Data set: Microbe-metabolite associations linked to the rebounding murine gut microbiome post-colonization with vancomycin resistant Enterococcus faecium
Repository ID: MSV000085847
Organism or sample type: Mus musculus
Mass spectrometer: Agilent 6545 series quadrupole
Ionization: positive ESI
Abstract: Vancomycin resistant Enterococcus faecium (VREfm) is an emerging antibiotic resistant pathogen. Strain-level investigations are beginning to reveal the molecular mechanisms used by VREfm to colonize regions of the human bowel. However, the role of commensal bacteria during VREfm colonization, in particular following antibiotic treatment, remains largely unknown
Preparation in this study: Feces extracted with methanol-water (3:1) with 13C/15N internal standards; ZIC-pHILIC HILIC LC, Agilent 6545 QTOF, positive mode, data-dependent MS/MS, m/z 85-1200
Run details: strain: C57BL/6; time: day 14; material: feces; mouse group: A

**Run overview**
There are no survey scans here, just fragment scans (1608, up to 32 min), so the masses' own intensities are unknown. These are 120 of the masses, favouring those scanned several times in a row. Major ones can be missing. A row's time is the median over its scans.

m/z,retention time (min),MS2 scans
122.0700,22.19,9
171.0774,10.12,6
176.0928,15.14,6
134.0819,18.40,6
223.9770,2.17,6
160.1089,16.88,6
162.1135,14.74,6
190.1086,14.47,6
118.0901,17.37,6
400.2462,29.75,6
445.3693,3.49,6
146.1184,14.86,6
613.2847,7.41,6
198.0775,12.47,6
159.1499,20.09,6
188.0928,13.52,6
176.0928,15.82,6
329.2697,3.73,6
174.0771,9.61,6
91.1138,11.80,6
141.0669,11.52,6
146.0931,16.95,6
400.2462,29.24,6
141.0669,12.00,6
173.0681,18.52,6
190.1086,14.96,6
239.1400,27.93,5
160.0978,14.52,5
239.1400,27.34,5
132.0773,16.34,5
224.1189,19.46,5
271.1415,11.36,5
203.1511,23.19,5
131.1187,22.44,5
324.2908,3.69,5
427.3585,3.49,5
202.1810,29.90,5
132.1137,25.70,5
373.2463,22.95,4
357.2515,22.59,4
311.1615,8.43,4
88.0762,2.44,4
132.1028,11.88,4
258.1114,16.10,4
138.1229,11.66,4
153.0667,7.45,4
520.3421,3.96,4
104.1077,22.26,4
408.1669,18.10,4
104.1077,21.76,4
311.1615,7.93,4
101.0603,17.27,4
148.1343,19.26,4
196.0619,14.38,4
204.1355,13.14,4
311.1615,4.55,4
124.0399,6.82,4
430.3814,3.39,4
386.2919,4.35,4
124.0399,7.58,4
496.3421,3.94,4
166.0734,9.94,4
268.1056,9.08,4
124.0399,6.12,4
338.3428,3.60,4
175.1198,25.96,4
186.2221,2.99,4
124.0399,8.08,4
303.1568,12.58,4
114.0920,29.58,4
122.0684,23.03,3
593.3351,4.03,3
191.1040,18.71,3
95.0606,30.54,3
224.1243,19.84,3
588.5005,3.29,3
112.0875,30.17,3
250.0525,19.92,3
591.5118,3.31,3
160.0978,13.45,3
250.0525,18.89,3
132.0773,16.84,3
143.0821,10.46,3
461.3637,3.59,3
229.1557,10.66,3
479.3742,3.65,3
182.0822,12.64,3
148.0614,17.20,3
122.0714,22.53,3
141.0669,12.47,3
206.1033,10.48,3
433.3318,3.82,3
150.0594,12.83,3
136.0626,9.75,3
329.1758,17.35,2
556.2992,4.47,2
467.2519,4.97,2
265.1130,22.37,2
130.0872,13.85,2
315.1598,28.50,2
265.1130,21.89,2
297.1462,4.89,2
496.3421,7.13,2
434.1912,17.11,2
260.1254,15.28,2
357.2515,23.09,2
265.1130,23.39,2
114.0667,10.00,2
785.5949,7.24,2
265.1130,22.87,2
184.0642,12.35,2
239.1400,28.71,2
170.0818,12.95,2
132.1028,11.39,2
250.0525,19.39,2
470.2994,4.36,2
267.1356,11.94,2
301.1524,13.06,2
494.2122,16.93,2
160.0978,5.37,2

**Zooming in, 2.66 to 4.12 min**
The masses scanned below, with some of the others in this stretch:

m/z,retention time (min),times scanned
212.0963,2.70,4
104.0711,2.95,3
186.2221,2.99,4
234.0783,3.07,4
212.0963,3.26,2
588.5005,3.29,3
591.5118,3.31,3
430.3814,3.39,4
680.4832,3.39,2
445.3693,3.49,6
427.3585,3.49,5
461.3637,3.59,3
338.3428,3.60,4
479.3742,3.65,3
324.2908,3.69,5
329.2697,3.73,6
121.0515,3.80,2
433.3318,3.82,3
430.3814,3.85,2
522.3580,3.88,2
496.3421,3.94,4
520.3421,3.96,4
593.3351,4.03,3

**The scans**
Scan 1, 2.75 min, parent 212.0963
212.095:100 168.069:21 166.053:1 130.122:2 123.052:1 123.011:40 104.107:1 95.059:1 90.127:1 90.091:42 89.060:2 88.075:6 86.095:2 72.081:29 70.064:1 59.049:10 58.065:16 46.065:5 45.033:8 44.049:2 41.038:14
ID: Ion formula C7H18NO4S+; adduct and structure open. Estimated probability 1.00.
Peak assignments:
212.095 C7H18NO4S+ (precursor)
168.069 C5H14NO3S+ (loss of C2H4O)
130.122 C7H16NO+ (loss of H2O3S)
123.011 C3H7O3S+ (loss of C4H11NO)
90.091 C4H12NO+
89.060 C4H9O2+
88.075 C4H10NO+
86.095 C5H12N+
72.081 C4H10N+
59.049 C3H7O+
58.065 C3H8N+
46.065 C2H8N+
45.033 C2H5O+
44.049 C2H6N+
41.038 C3H5+

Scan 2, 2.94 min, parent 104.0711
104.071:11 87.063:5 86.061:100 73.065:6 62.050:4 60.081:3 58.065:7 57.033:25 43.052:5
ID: [M+H]+ of C4H9NO2; a weak lead is 3-aminoisobutanoic acid, CC(CN)C(=O)O or something close to it. Estimated probability 0.69.
Peak assignments:
104.071 C4H10NO2+ (precursor)
86.061 C4H8NO+ (loss of H2O)
58.065 C3H8N+ (loss of CH2O2)
57.033 C3H5O+ (loss of CH5NO)
Possible structures for C4H9NO2 [M+H]+ (probability):
3-aminoisobutanoic acid, CC(CN)C(=O)O 40%
none of these 60%

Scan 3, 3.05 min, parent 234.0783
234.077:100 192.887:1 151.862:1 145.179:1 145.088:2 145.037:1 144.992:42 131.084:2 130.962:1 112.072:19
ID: Ion C7H17NNaO4S+, likely [M+Na]+ of C7H17NO4S; structure open. Estimated probability 0.86. Class: Organic sulfonic acids and derivatives.
Peak assignments:
234.077 C7H17NNaO4S+ (precursor)
144.992 C3H6NaO3S+ (loss of C4H11NO)
112.072 C4H11NNaO+
Possible structures for C7H17NO4S [M+Na]+ (probability):
C[N+](C)(CCO)CCCS(=O)(=O)[O-] 32%
none of these 68%

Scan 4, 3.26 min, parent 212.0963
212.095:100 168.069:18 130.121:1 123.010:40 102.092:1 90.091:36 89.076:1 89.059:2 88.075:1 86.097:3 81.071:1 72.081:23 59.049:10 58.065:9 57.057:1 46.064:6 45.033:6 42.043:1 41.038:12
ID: Ion formula C7H18NO4S+; adduct and structure open. Estimated probability 1.00. Class: Organic sulfonic acids and derivatives.
Peak assignments:
212.095 C7H18NO4S+ (precursor)
168.069 C5H14NO3S+ (loss of C2H4O)
123.010 C3H7O3S+ (loss of C4H11NO)
90.091 C4H12NO+
89.059 C4H9O2+
86.097 C5H12N+
72.081 C4H10N+
59.049 C3H7O+
58.065 C3H8N+
46.064 C2H8N+
45.033 C2H5O+
41.038 C3H5+

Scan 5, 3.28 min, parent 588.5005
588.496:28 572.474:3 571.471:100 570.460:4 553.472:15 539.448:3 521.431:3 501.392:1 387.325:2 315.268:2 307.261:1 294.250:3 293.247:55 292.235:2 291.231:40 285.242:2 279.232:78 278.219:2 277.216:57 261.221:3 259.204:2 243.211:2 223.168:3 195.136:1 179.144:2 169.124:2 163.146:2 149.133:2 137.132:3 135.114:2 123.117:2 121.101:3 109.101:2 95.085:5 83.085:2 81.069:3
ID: [M+NH4]+ of C37H62O4; a weak lead is CCC=CCC=CCC=CCCCCCCCC(=O)OC(C=CCC=CCCCCCC)CCCCCCC(=O)O or something close to it. Estimated probability 0.51.
Peak assignments:
588.496 C37H66NO4+ (precursor)
571.471 C37H63O4+ (loss of NH3)
293.247 C19H33O2+
291.231 C19H31O2+
279.232 C18H31O2+
277.216 C18H29O2+
95.085 C7H11+
Possible structures for C37H62O4 [M+NH4]+ (probability):
CCC=CCC=CCC=CCCCCCCCC(=O)OC(C=CCC=CCCCCCC)CCCCCCC(=O)O 26%
CCC=CCC=CCC=CCCCCCCCC(=O)OCCCCCC=CCC=CCCCCCCCC(=O)OC (in silico) 4%
none of these 70%

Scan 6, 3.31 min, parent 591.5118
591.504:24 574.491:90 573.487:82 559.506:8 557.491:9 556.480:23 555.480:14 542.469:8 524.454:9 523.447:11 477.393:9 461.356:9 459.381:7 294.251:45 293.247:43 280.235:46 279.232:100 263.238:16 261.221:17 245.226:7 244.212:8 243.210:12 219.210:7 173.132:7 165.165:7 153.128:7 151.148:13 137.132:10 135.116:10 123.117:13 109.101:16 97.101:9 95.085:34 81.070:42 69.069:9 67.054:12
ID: Fragments with one fitting formula: 173.132 C13H17+, 151.148 C11H19+, 109.101 C8H13+, 97.101 C7H13+, 81.070 C6H9+.

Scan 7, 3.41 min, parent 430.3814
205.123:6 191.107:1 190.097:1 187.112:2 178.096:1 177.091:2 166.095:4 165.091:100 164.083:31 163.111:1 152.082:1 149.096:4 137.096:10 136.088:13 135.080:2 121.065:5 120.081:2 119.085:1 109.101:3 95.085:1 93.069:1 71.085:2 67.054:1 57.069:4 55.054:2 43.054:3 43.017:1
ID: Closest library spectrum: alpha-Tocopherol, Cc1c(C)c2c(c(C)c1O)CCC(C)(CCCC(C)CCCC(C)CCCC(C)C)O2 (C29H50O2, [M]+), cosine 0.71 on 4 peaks; too weak to name it. Fragments with one fitting formula: 165.091 C10H13O2+, 137.096 C9H13O+, 121.065 C8H9O+.

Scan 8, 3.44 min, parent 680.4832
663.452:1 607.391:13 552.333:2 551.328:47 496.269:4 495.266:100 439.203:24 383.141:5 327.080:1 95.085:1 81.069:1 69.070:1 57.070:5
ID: Likely Tris(2,4-di-tert-butylphenyl)phosphate, CC(C)(C)c1ccc(OP(=O)(Oc2ccc(C(C)(C)C)cc2C(C)(C)C)Oc2ccc(C(C)(C)C)cc2C(C)(C)C)c(C(C)(C)C)c1 (C42H63O4P, [M+NH4]+). Estimated probability 0.84. Class: Organic phosphoric acids and derivatives.
Peak assignments:
607.391 C38H56O4P+ (loss of C4H11N)
551.328 C34H48O4P+
495.266 C30H40O4P+
439.203 C26H32O4P+
383.141 C22H24O4P+
57.070 C4H9+ from *C(C)(C)C
Possible structures for C42H63O4P [M+NH4]+ (probability):
Tris(2,4-di-tert-butylphenyl)phosphate, CC(C)(C)c1ccc(OP(=O)(Oc2ccc(C(C)(C)C)cc2C(C)(C)C)Oc2ccc(C(C)(C)C)cc2C(C)(C)C)c(C(C)(C)C)c1 84%
none of these 16%

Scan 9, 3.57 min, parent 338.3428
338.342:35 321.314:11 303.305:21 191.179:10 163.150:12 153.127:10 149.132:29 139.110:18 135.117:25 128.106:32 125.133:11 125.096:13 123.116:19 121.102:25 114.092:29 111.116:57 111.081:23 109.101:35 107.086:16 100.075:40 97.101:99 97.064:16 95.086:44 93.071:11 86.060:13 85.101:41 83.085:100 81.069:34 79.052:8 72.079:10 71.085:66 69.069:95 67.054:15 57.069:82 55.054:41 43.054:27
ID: Ion C22H44NO+, likely [M+H]+ of C22H43NO; structure open. Estimated probability 0.93. Class: Fatty Acyls.
Peak assignments:
338.342 C22H44NO+ (precursor)
321.314 C22H41O+ (loss of NH3)
303.305 C22H39+ (loss of H2O + NH3)
153.127 C10H17O+
149.132 C11H17+
135.117 C10H15+
125.133 C9H17+
125.096 C8H13O+
123.116 C9H15+
121.102 C9H13+
114.092 C6H12NO+
111.116 C8H15+
111.081 C7H11O+
109.101 C8H13+
107.086 C8H11+
100.075 C5H10NO+
97.101 C7H13+
97.064 C6H9O+
95.086 C7H11+
86.060 C4H8NO+
85.101 C6H13+
83.085 C6H11+
81.069 C6H9+
71.085 C5H11+
69.069 C5H9+
67.054 C5H7+
57.069 C4H9+
55.054 C4H7+
43.054 C3H7+

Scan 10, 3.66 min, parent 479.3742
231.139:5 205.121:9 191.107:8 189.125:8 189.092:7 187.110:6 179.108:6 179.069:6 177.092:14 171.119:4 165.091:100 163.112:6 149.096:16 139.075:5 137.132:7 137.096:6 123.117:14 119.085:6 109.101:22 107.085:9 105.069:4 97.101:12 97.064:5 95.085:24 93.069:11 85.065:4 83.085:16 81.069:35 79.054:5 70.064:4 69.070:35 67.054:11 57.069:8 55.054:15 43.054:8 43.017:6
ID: [M+H]+ of C29H50O5; a weak lead is Cc1c(C)c2c(c(C)c1O)CCC(C)(CCCC(C)CCCC(C)(O)CCC(O)C(C)(C)O)O2 or something close to it. Estimated probability 0.51. Class: Prenol lipids.
Peak assignments:
205.121 C13H17O2+
187.110 C13H15O+
179.069 C10H11O3+
177.092 C11H13O2+
165.091 C10H13O2+
163.112 C11H15O+
149.096 C10H13O+
139.075 C8H11O2+
137.132 C10H17+
137.096 C9H13O+
123.117 C9H15+
119.085 C9H11+
109.101 C8H13+
107.085 C8H11+
105.069 C8H9+
97.101 C7H13+
97.064 C6H9O+
95.085 C7H11+
93.069 C7H9+
85.065 C5H9O+
83.085 C6H11+
81.069 C6H9+
79.054 C6H7+
69.070 C5H9+
67.054 C5H7+
57.069 C4H9+
55.054 C4H7+
43.054 C3H7+
43.017 C2H3O+
Possible structures for C29H50O5 [M+H]+ (probability):
Cc1c(C)c2c(c(C)c1O)CCC(C)(CCCC(C)CCCC(C)(O)CCC(O)C(C)(C)O)O2 12%
CCC(O)C(O)CCC(C)(O)CCCC(C)CCCC1(C)CCc2c(C)c(O)c(C)c(C)c2O1 6%
Cc1c(C)c2c(c(C)c1O)CCC(C)(CCCC(CO)CCCC(CO)CCCC(C)CO)O2 4%
none of these 78%

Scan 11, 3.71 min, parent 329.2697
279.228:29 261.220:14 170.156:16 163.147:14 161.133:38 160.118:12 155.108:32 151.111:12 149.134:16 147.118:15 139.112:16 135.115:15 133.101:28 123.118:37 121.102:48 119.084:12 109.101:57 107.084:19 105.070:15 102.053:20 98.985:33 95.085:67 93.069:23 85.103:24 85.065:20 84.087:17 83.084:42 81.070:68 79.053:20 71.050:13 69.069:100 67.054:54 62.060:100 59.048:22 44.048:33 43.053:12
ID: Ion formula C19H37O4+; adduct and structure open. A better scan would help confirm this. Estimated probability 0.96.
Peak assignments:
261.220 C18H29O+
163.147 C12H19+
151.111 C10H15O+
147.118 C11H15+
139.112 C9H15O+
133.101 C10H13+
121.102 C9H13+
109.101 C8H13+
107.084 C8H11+
105.070 C8H9+
95.085 C7H11+
85.065 C5H9O+
81.070 C6H9+
79.053 C6H7+
71.050 C4H7O+
69.069 C5H9+
67.054 C5H7+
59.048 C3H7O+

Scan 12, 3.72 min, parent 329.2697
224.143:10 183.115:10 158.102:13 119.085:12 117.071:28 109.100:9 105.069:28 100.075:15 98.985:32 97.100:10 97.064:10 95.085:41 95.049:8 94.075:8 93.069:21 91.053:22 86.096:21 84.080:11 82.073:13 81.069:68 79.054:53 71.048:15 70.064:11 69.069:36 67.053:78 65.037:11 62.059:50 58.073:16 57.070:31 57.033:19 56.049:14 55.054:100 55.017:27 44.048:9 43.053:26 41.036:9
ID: Fragments with one fitting formula: 119.085 C9H11+, 105.069 C8H9+, 95.085 C7H11+, 95.049 C6H7O+, 86.096 C5H12N+, 79.054 C6H7+, 62.059 C2H8NO+, 57.070 C4H9+, 57.033 C3H5O+, 55.054 C4H7+. Commonly read as 86.096 (leucine or isoleucine immonium), though other structures fit.

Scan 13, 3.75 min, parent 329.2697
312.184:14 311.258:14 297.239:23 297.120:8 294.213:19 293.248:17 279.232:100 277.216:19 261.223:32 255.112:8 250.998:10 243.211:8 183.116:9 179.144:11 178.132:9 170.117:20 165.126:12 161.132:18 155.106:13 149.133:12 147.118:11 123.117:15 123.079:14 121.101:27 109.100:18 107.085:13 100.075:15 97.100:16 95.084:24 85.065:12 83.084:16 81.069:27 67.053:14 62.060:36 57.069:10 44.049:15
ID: Ion formula C19H37O4+; adduct and structure open. A better scan would help confirm this.

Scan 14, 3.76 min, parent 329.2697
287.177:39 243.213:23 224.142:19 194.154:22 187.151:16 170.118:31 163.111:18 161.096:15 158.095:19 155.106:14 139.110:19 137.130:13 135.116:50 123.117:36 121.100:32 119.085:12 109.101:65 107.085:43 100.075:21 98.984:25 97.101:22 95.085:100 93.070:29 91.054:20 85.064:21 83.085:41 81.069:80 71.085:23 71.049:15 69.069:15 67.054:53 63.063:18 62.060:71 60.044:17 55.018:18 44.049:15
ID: Ion C19H37O4+, likely [M+H]+ of C19H36O4; structure open. Estimated probability 0.76.
Peak assignments:
163.111 C11H15O+
161.096 C11H13O+
155.106 C9H15O2+
123.117 C9H15+
121.100 C9H13+
119.085 C9H11+
109.101 C8H13+
107.085 C8H11+
97.101 C7H13+
95.085 C7H11+
93.070 C7H9+
91.054 C7H7+
85.064 C5H9O+
83.085 C6H11+
81.069 C6H9+
71.085 C5H11+
71.049 C4H7O+
69.069 C5H9+
67.054 C5H7+
55.018 C3H3O+

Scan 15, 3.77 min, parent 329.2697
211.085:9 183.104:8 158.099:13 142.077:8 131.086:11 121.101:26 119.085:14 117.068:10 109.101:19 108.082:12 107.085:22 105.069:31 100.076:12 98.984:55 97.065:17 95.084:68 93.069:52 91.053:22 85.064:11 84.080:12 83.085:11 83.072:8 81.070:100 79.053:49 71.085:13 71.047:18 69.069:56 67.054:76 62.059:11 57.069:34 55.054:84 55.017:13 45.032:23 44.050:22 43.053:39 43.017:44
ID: Fragments with one fitting formula: 121.101 C9H13+, 109.101 C8H13+, 105.069 C8H9+, 100.076 C5H10NO+, 97.065 C6H9O+, 93.069 C7H9+, 83.085 C6H11+, 81.070 C6H9+, 71.085 C5H11+, 67.054 C5H7+, 57.069 C4H9+, 55.054 C4H7+.

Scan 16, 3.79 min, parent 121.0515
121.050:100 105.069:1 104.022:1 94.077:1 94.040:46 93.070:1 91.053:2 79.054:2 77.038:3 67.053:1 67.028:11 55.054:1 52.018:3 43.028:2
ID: Likely Purine, c1ncc2nc[nH]c2n1 (C5H4N4, [M+H]+). Estimated probability 0.86.
Peak assignments:
121.050 C5H5N4+ (precursor)
94.040 C4H4N3+ (loss of HCN)
67.028 C3H3N2+ (loss of C2H2N2)
52.018 C3H2N+ (loss of C2H3N3)
Possible structures for C5H4N4 [M+H]+ (probability):
Purine, c1ncc2nc[nH]c2n1 86%
none of these 14%

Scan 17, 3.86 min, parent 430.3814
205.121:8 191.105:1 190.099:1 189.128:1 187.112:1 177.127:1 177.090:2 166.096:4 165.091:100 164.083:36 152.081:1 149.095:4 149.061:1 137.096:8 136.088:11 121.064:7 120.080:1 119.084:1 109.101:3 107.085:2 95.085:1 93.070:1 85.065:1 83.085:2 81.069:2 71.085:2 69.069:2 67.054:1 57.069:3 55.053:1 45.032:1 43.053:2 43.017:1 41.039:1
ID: Fragments with one fitting formula: 165.091 C10H13O2+, 137.096 C9H13O+, 121.064 C8H9O+.

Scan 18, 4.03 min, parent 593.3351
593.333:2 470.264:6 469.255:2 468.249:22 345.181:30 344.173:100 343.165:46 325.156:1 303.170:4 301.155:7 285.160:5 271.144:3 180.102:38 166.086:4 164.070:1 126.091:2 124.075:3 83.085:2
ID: Ion C33H45N4O6+, likely [M+H]+ of C33H44N4O6; structure open. Estimated probability 0.72. Class: Tetrapyrroles and derivatives.
Peak assignments:
593.333 C33H45N4O6+ (precursor)
470.264 C26H36N3O5+
468.249 C26H34N3O5+
345.181 C19H25N2O4+
344.173 C19H24N2O4+•
343.165 C19H23N2O4+
303.170 C17H23N2O3+
301.155 C17H21N2O3+
180.102 C10H14NO2+
166.086 C9H12NO2+
Possible structures for C33H44N4O6 [M+H]+ (probability):
CCC1=C(C)C(Cc2[nH]c(C=C3N=C(CC4NC(=O)C(C)C4CC)C(C)=C3CCC(=O)O)c(CCC(=O)O)c2C)NC1=O (in silico) 16%
none of these 84%

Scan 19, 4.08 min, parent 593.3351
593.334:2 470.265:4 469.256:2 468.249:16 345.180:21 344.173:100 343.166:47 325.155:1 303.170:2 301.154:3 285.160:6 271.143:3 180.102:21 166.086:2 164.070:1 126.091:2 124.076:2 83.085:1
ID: Ion C33H45N4O6+, likely [M+H]+ of C33H44N4O6; structure open. Estimated probability 0.73. Class: Tetrapyrroles and derivatives.
Peak assignments:
593.334 C33H45N4O6+ (precursor)
468.249 C26H34N3O5+
345.180 C19H25N2O4+
344.173 C19H24N2O4+•
343.166 C19H23N2O4+
285.160 C17H21N2O2+
180.102 C10H14NO2+
Possible structures for C33H44N4O6 [M+H]+ (probability):
CCC1=C(C)C(Cc2[nH]c(C=C3N=C(CC4NC(=O)C(C)C4CC)C(C)=C3CCC(=O)O)c(CCC(=O)O)c2C)NC1=O (in silico) 16%
none of these 84%

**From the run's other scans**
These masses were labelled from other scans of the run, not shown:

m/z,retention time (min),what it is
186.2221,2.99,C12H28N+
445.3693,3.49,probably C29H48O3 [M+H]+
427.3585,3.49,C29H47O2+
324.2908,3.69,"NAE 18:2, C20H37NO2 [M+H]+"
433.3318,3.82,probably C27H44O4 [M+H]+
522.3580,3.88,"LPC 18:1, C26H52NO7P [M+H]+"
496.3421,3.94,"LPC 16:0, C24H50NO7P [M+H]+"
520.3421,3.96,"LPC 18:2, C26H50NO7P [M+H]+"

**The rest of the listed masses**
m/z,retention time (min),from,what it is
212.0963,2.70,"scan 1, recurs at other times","C7H18NO4S+ (perhaps background, or a peak's tail)"
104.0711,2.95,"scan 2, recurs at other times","tentatively 3-aminoisobutanoic acid or an isomer, C4H9NO2 [M+H]+ (perhaps background, or a peak's tail)"
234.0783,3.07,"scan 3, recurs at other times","probably C7H17NO4S [M+Na]+ (perhaps background, or a peak's tail)"
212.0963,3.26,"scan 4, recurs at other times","C7H18NO4S+ (perhaps background, or a peak's tail)"
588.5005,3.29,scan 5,"tentatively CCC=CCC=CCC=CCCCCCCCC(=O)OC(C=CCC=CCCCCCC)CCCCCCC(=O)O or an isomer, C37H62O4 [M+NH4]+"
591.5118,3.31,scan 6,unknown
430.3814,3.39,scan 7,unknown
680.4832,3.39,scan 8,"likely Tris(2,4-di-tert-butylphenyl)phosphate, C42H63O4P [M+NH4]+, usually a lab contaminant"
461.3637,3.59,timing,probably [M+H-H2O]+ of the molecule that gives 479.3742 (C29H50O5)
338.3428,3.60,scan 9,probably C22H43NO [M+H]+
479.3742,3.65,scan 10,"tentatively Cc1c(C)c2c(c(C)c1O)CCC(C)(CCCC(C)CCCC(C)(O)CCC(O)C(C)(C)O)O2 or an isomer, C29H50O5 [M+H]+"
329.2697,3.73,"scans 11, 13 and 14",probably C19H36O4 [M+H]+
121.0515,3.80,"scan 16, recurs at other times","likely Purine, C5H4N4 [M+H]+ (perhaps background, or a peak's tail)"
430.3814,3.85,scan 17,unknown
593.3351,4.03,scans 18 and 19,probably C33H44N4O6 [M+H]+

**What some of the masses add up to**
- At 3.65 min, 2 masses probably come from one molecule, tentatively Cc1c(C)c2c(c(C)c1O)CCC(C)(CCCC(C)CCCC(C)(O)CCC(O)C(C)(C)O)O2 or an isomer (C29H50O5): 479.3742 [M+H]+ and 461.3637 [M+H-H2O]+.